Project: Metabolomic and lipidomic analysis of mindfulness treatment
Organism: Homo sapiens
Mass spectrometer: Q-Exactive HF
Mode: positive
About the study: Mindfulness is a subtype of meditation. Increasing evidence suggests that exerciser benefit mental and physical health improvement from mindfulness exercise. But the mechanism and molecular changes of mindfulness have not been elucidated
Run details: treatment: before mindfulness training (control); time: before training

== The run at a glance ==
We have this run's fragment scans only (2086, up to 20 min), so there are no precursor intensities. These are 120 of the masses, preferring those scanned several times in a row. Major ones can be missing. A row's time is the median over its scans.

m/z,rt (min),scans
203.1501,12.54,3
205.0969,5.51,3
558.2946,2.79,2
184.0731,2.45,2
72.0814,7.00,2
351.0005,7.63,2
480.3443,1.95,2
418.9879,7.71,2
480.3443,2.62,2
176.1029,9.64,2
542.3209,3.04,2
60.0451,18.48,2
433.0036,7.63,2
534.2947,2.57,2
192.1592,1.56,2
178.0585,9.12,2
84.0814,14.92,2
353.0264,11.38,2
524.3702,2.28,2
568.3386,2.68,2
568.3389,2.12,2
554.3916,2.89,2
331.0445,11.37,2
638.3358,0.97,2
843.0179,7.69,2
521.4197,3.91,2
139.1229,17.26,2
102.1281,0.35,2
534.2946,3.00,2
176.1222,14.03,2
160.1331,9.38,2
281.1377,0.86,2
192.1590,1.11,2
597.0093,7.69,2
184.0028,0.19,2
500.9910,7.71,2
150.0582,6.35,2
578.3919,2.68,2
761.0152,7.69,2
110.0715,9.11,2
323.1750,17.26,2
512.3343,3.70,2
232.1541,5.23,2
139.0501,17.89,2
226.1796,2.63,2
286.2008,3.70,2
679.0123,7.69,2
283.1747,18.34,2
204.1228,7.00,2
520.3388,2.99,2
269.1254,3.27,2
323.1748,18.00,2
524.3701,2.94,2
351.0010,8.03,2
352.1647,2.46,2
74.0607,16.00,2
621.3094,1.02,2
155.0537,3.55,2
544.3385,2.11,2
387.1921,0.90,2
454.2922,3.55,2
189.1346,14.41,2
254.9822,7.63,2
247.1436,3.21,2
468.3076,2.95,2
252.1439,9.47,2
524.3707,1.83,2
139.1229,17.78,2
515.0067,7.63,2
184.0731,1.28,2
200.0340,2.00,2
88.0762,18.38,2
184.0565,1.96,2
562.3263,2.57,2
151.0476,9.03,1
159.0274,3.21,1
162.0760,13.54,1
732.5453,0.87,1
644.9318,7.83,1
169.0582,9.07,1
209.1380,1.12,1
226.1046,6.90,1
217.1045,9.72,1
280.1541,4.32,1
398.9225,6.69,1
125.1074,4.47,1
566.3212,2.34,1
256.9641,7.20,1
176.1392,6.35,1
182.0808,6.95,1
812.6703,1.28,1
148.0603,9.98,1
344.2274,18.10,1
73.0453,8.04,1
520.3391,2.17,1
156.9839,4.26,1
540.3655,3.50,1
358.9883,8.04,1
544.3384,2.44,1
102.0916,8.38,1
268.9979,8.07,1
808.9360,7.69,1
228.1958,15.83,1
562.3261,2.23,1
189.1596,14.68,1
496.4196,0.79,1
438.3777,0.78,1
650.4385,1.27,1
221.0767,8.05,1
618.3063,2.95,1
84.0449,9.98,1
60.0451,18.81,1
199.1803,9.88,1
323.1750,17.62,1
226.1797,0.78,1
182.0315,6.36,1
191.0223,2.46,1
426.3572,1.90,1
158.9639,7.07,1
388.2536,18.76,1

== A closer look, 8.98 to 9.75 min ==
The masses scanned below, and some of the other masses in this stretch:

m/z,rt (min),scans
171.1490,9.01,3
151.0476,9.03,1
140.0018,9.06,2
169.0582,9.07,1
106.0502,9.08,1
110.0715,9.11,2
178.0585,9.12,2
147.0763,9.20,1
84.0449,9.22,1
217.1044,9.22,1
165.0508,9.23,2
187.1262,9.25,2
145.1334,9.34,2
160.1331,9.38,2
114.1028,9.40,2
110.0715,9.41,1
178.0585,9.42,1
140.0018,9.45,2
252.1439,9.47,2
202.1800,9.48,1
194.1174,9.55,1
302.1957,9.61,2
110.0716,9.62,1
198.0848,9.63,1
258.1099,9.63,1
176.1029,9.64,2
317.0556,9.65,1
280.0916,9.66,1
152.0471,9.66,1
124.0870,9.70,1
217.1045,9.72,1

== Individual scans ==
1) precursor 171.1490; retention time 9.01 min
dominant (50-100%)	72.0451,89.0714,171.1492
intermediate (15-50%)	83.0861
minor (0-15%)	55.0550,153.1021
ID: Likely formula C9H18N2O ([M+H]+, ion C9H19N2O+). Confidence 0.90.
Possible structures for C9H18N2O [M+H]+ (probability):
- 3-Cyclohexyl-1,1-dimethylurea, CN(C)C(=O)NC1CCCCC1, p=28%
- other, p=72%
Peak assignments:
- 171.1492 C9H19N2O+ (precursor)
- 89.0714 C3H9N2O+ (C6H10 lost)
- 83.0861 C6H11+ (C3H8N2O lost)
- 72.0451 C3H6NO+ (C6H13N lost)
- 55.0550 C4H7+

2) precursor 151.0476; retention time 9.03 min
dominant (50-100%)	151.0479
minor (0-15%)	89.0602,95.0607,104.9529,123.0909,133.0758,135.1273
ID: Ion formula probably C5H8N2NaO2+. Another ion of the same compound would help confirm this.

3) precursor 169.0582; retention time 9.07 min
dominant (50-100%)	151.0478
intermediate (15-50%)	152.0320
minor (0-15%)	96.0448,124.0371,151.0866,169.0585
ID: Likely Glutamine, NC(=O)CCC(N)C(=O)O (C5H10N2O3, [M+Na]+). Confidence 0.80.
Possible structures for C5H10N2O3 [M+Na]+ (probability):
- Glutamine, NC(=O)CCC(N)C(=O)O, p=80%
- other, p=20%
Peak assignments:
- 169.0585 C5H10N2NaO3+ (precursor)
- 152.0320 C5H7NNaO3+ (NH3 lost)
- 151.0478 C5H8N2NaO2+ (H2O lost)
- 124.0371 C4H7NNaO2+ (CH3NO lost)
- 96.0448 C5H6NO+

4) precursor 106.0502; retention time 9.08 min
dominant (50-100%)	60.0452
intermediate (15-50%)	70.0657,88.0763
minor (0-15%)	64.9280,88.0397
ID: Likely SERINE, NC(CO)C(=O)O (C3H7NO3, [M+H]+). Confidence 0.85. Class: Carboxylic acids and derivatives.
Possible structures for C3H7NO3 [M+H]+ (probability):
- SERINE, NC(CO)C(=O)O, p=85%
- other, p=15%
Peak assignments:
- 88.0397 C3H6NO2+ (H2O lost)
- 60.0452 C2H6NO+ (CH2O2 lost)

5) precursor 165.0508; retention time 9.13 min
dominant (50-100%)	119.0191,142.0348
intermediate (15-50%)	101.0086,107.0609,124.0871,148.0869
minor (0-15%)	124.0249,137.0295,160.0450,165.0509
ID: Probably not a sample metabolite as such: magnesium adduct ion, MgC6H9N2O2+. Confidence 0.51.

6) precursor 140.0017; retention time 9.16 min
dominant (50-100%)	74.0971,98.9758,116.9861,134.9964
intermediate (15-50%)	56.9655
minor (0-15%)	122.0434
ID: Likely inorganic or metal-containing ion. Confidence 0.80.

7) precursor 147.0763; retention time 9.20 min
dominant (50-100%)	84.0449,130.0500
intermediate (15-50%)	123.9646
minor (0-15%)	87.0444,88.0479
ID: Tentatively Glutamine, NC(=O)CCC(N)C(=O)O or a related isomer (C5H10N2O3, [M+H]+). Confidence 0.68. Class: Carboxylic acids and derivatives.
Possible structures for C5H10N2O3 [M+H]+ (probability):
- Glutamine, NC(=O)CCC(N)C(=O)O, p=45%
- other, p=55%
Peak assignments:
- 130.0500 C5H8NO3+ (NH3 lost)
- 87.0444 C4H7O2+ (CH4N2O lost)
- 84.0449 C4H6NO+ (CH5NO2 lost)

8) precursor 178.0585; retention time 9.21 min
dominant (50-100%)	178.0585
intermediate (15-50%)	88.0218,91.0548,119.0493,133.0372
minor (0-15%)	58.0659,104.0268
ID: Ion formula C6H9N3NaO2+; adduct and structure open.

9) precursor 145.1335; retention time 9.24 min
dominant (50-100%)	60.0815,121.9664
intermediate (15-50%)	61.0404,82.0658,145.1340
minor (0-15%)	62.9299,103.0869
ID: Tentatively 1,3-Dipropan-2-ylurea, CC(C)NC(=O)NC(C)C or a related isomer (C7H16N2O, [M+H]+). Confidence 0.62.
Possible structures for C7H16N2O [M+H]+ (probability):
- 1,3-Dipropan-2-ylurea, CC(C)NC(=O)NC(C)C, p=49%
- other, p=51%
Peak assignments:
- 145.1340 C7H17N2O+ (precursor)
- 103.0869 C4H11N2O+ (C3H6 lost)
- 82.0658 C5H8N+
- 60.0815 C3H10N+ (C4H7NO lost)

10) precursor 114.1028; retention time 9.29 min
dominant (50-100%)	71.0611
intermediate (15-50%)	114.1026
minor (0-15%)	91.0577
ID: Ion formula probably C5H12N3+. This scan alone may not settle the call. Confidence 0.83.
Peak assignments:
- 114.1026 C5H12N3+ (precursor)
- 71.0611 C3H7N2+ (C2H5N lost)

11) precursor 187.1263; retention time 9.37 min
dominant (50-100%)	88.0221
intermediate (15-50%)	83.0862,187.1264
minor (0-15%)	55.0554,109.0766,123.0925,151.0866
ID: Tentatively 3-cyclohexyl-1,1-dimethylthiourea, CN(C)C(=S)NC1CCCCC1 or a related isomer (C9H18N2S, [M+H]+). Confidence 0.52.
Possible structures for C9H18N2S [M+H]+ (probability):
- 3-cyclohexyl-1,1-dimethylthiourea, CN(C)C(=S)NC1CCCCC1, p=43%
- other, p=57%
Peak assignments:
- 187.1264 C9H19N2S+ (precursor)
- 123.0925 C7H11N2+
- 109.0766 C6H9N2+
- 88.0221 C3H6NS+ (C6H13N lost)
- 83.0862 C6H11+
- 55.0554 C4H7+

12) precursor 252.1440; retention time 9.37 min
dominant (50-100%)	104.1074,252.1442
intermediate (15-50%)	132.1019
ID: Likely formula C10H22NO6 ([M]+, ion C10H22NO6+). Confidence 0.80.
Possible structures for C10H22NO6 [M]+ (probability):
- C[N+](C)(C)CCOC(=O)C(O)C(O)C(O)CO (in silico), p=20%
- other, p=80%
Peak assignments:
- 252.1442 C10H22NO6+ (precursor)
- 132.1019 C6H14NO2+
- 104.1074 C5H14NO+

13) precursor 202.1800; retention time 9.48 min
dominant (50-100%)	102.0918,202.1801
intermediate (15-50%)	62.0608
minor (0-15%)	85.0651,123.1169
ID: Tentatively 4-Hydroxy-1-(2-hydroxyethyl)-2,2,6,6-tetramethylpiperidine, CC1(C)CC(O)CC(C)(C)N1CCO or a related isomer (C11H23NO2, [M+H]+). Confidence 0.53.
Possible structures for C11H23NO2 [M+H]+ (probability):
- 4-Hydroxy-1-(2-hydroxyethyl)-2,2,6,6-tetramethylpiperidine, CC1(C)CC(O)CC(C)(C)N1CCO, p=39%
- 1-(2-hydroxyethyl)-2,2,5,6-tetramethylpiperidin-4-ol, CC1C(O)CC(C)(C)N(CCO)C1C, p=4%
- 1-(2-hydroxyethyl)-2,2,5,5-tetramethylpiperidin-4-ol, CC1(C)CN(CCO)C(C)(C)CC1O, p=4%
- other, p=53%
Peak assignments:
- 202.1801 C11H24NO2+ (precursor)
- 123.1169 C9H15+
- 102.0918 C5H12NO+
- 85.0651 C5H9O+
- 62.0608 C2H8NO+

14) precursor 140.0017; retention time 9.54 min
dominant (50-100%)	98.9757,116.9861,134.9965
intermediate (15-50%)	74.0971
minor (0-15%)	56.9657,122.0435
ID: Likely inorganic or metal-containing ion. Confidence 0.80.

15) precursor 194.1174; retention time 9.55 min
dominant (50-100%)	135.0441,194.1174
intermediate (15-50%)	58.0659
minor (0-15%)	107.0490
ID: [M]+ of C11H16NO2; best candidate, uncertain: (4-carboxyphenyl)methyl-trimethylazanium, C[N+](C)(C)Cc1ccc(C(=O)O)cc1. Confidence 0.58.
Possible structures for C11H16NO2 [M]+ (probability):
- (4-carboxyphenyl)methyl-trimethylazanium, C[N+](C)(C)Cc1ccc(C(=O)O)cc1, p=58%
- (3-carboxyphenyl)methyl-trimethylazanium, C[N+](C)(C)Cc1cccc(C(=O)O)c1, p=6%
- other, p=36%
Peak assignments:
- 194.1174 C11H16NO2+ (precursor)
- 135.0441 C8H7O2+ (C3H9N lost)
- 107.0490 C7H7O+ (C4H9NO lost)
- 58.0659 C3H8N+

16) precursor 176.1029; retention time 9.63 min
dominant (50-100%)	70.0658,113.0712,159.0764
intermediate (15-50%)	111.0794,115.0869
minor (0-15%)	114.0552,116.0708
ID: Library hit: Citrulline; C6H13N3O3; [M+H]+; NC(=O)NCCCC(N)C(=O)O.
Peak assignments:
- 159.0764 C6H11N2O3+ (NH3 lost)
- 116.0708 C5H10NO2+ (CH4N2O lost)
- 115.0869 C5H11N2O+ (CH3NO2 lost)
- 114.0552 C5H8NO2+ (CH6N2O lost)
- 113.0712 C5H9N2O+ (CH5NO2 lost)
- 70.0658 C4H8N+

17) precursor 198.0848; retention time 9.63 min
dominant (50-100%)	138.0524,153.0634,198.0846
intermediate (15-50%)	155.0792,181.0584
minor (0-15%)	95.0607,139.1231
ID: Comes out with scan 16, and together they fit one molecule, C6H13N3O3, as [M+H]+ there and [M+Na]+ here. Likely Citrulline, NC(=O)NCCCC(N)C(=O)O (C6H13N3O3, [M+Na]+). Confidence 0.88.
Possible structures for C6H13N3O3 [M+Na]+ (probability):
- Citrulline, NC(=O)NCCCC(N)C(=O)O, p=88%
- other, p=12%
Peak assignments:
- 198.0846 C6H13N3NaO3+ (precursor)
- 181.0584 C6H10N2NaO3+ (NH3 lost)
- 155.0792 C5H12N2NaO2+ (HNCO lost)
- 153.0634 C5H10N2NaO2+ (CH3NO lost)
- 138.0524 C5H9NNaO2+ (CH4N2O lost)
- 95.0607 C5H7N2+

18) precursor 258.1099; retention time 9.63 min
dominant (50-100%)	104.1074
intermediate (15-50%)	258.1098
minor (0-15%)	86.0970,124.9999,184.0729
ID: Glycero-3-phosphocholine, C8H21NO6P, [M]+, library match (level 2). SMILES [N+](C)(C)(C)CCOP(=O)(O)OCC(O)CO.
Peak assignments:
- 258.1098 C8H21NO6P+ (precursor)
- 124.9999 C2H6O4P+
- 104.1074 C5H14NO+
- 86.0970 C5H12N+

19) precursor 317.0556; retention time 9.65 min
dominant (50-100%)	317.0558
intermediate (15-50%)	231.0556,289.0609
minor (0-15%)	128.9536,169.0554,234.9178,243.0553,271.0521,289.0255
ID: Precursor loses CO to 289.0609, C3H2O3 to 231.0556.

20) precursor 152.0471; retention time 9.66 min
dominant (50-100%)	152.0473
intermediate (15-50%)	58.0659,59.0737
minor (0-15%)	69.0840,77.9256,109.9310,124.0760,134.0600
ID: Tentative formulas, best first: C4H11NO3P+, score 0.16. Low-mass fragments fit 58.0659 C3H8N+.

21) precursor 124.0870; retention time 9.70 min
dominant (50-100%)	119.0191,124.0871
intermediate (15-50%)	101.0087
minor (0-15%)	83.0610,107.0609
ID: Ion formula probably C6H10N3+. This scan alone may not settle the call.

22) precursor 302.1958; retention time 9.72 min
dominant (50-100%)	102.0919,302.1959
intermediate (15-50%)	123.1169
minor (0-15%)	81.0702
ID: Tentatively CC1(C)CC(OC(=O)CCC(=O)O)CC(C)(C)N1CCO or a related isomer (C15H27NO5, [M+H]+). Confidence 0.52.
Possible structures for C15H27NO5 [M+H]+ (probability):
- CC1(C)CC(OC(=O)CCC(=O)O)CC(C)(C)N1CCO, p=38%
- CC1(C)CC(O)CC(C)(C)N1CCOC(=O)CCC(=O)O, p=5%
- CCON1C(C)(C)CC(OC(=O)CCC(=O)O)CC1(C)C, p=4%
- CC(O)N1C(C)(C)CC(OC(=O)CCC(=O)O)CC1(C)C, p=3%
- other, p=50%
Peak assignments:
- 302.1959 C15H28NO5+ (precursor)
- 123.1169 C9H15+
- 102.0919 C5H12NO+
- 81.0702 C6H9+

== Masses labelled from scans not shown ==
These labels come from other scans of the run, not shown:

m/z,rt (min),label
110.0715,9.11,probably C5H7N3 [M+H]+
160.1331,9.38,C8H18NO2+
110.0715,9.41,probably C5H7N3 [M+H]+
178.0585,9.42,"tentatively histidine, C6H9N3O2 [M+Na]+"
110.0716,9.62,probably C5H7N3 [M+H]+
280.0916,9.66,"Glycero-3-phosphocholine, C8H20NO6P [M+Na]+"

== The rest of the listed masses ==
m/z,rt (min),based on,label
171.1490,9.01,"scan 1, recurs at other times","probably C9H18N2O [M+H]+ (perhaps background, or a peak's tail)"
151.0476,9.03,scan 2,tentatively C5H8N2NaO2+
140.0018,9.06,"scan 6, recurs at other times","probably an inorganic or metal-containing ion (perhaps background, or a peak's tail)"
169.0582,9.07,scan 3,"likely Glutamine, C5H10N2O3 [M+Na]+"
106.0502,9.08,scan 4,"likely SERINE, C3H7NO3 [M+H]+"
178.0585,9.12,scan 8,probably C6H9N3NaO2+
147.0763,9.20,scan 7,"tentatively Glutamine or an isomer, C5H10N2O3 [M+H]+"
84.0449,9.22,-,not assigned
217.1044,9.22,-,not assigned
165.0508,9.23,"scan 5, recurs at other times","probably a magnesium adduct ion (perhaps background, or a peak's tail)"
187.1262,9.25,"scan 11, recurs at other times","tentatively 3-cyclohexyl-1,1-dimethylthiourea or an isomer, C9H18N2S [M+H]+ (perhaps background, or a peak's tail)"
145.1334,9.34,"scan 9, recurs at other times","tentatively 1,3-Dipropan-2-ylurea or an isomer, C7H16N2O [M+H]+, usually a lab contaminant (perhaps background, or a peak's tail)"
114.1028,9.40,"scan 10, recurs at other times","tentatively C5H12N3+ (perhaps background, or a peak's tail)"
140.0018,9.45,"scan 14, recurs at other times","probably an inorganic or metal-containing ion (perhaps background, or a peak's tail)"
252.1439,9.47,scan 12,probably C10H22NO6 [M]+
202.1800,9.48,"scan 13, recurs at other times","tentatively 4-Hydroxy-1-(2-hydroxyethyl)-2,2,6,6-tetramethylpiperidine or an isomer, C11H23NO2 [M+H]+, usually a lab contaminant (perhaps background, or a peak's tail)"
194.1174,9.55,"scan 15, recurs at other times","tentatively (4-carboxyphenyl)methyl-trimethylazanium, C11H16NO2 [M]+, usually a lab contaminant (perhaps background, or a peak's tail)"
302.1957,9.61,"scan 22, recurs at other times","tentatively CC1(C)CC(OC(=O)CCC(=O)O)CC(C)(C)N1CCO or an isomer, C15H27NO5 [M+H]+, usually a lab contaminant (perhaps background, or a peak's tail)"
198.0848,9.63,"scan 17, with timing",probably [M+Na]+ of the molecule that gives 176.1029 (putatively Citrulline)
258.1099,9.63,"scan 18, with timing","putatively Glycero-3-phosphocholine, C8H21NO6P [M]+, though it may just be [M+H]+ of the molecule that gives 280.0916 (Glycero-3-phosphocholine)"
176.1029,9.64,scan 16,"putatively Citrulline, C6H13N3O3 [M+H]+"
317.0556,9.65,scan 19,not assigned
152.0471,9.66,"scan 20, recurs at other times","not assigned (perhaps background, or a peak's tail)"
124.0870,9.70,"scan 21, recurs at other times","tentatively C6H10N3+ (perhaps background, or a peak's tail)"
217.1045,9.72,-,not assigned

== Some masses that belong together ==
- At 9.64 min, 2 masses probably come from one molecule, putatively Citrulline (C6H13N3O3): 176.1029 [M+H]+ and 198.0848 [M+Na]+.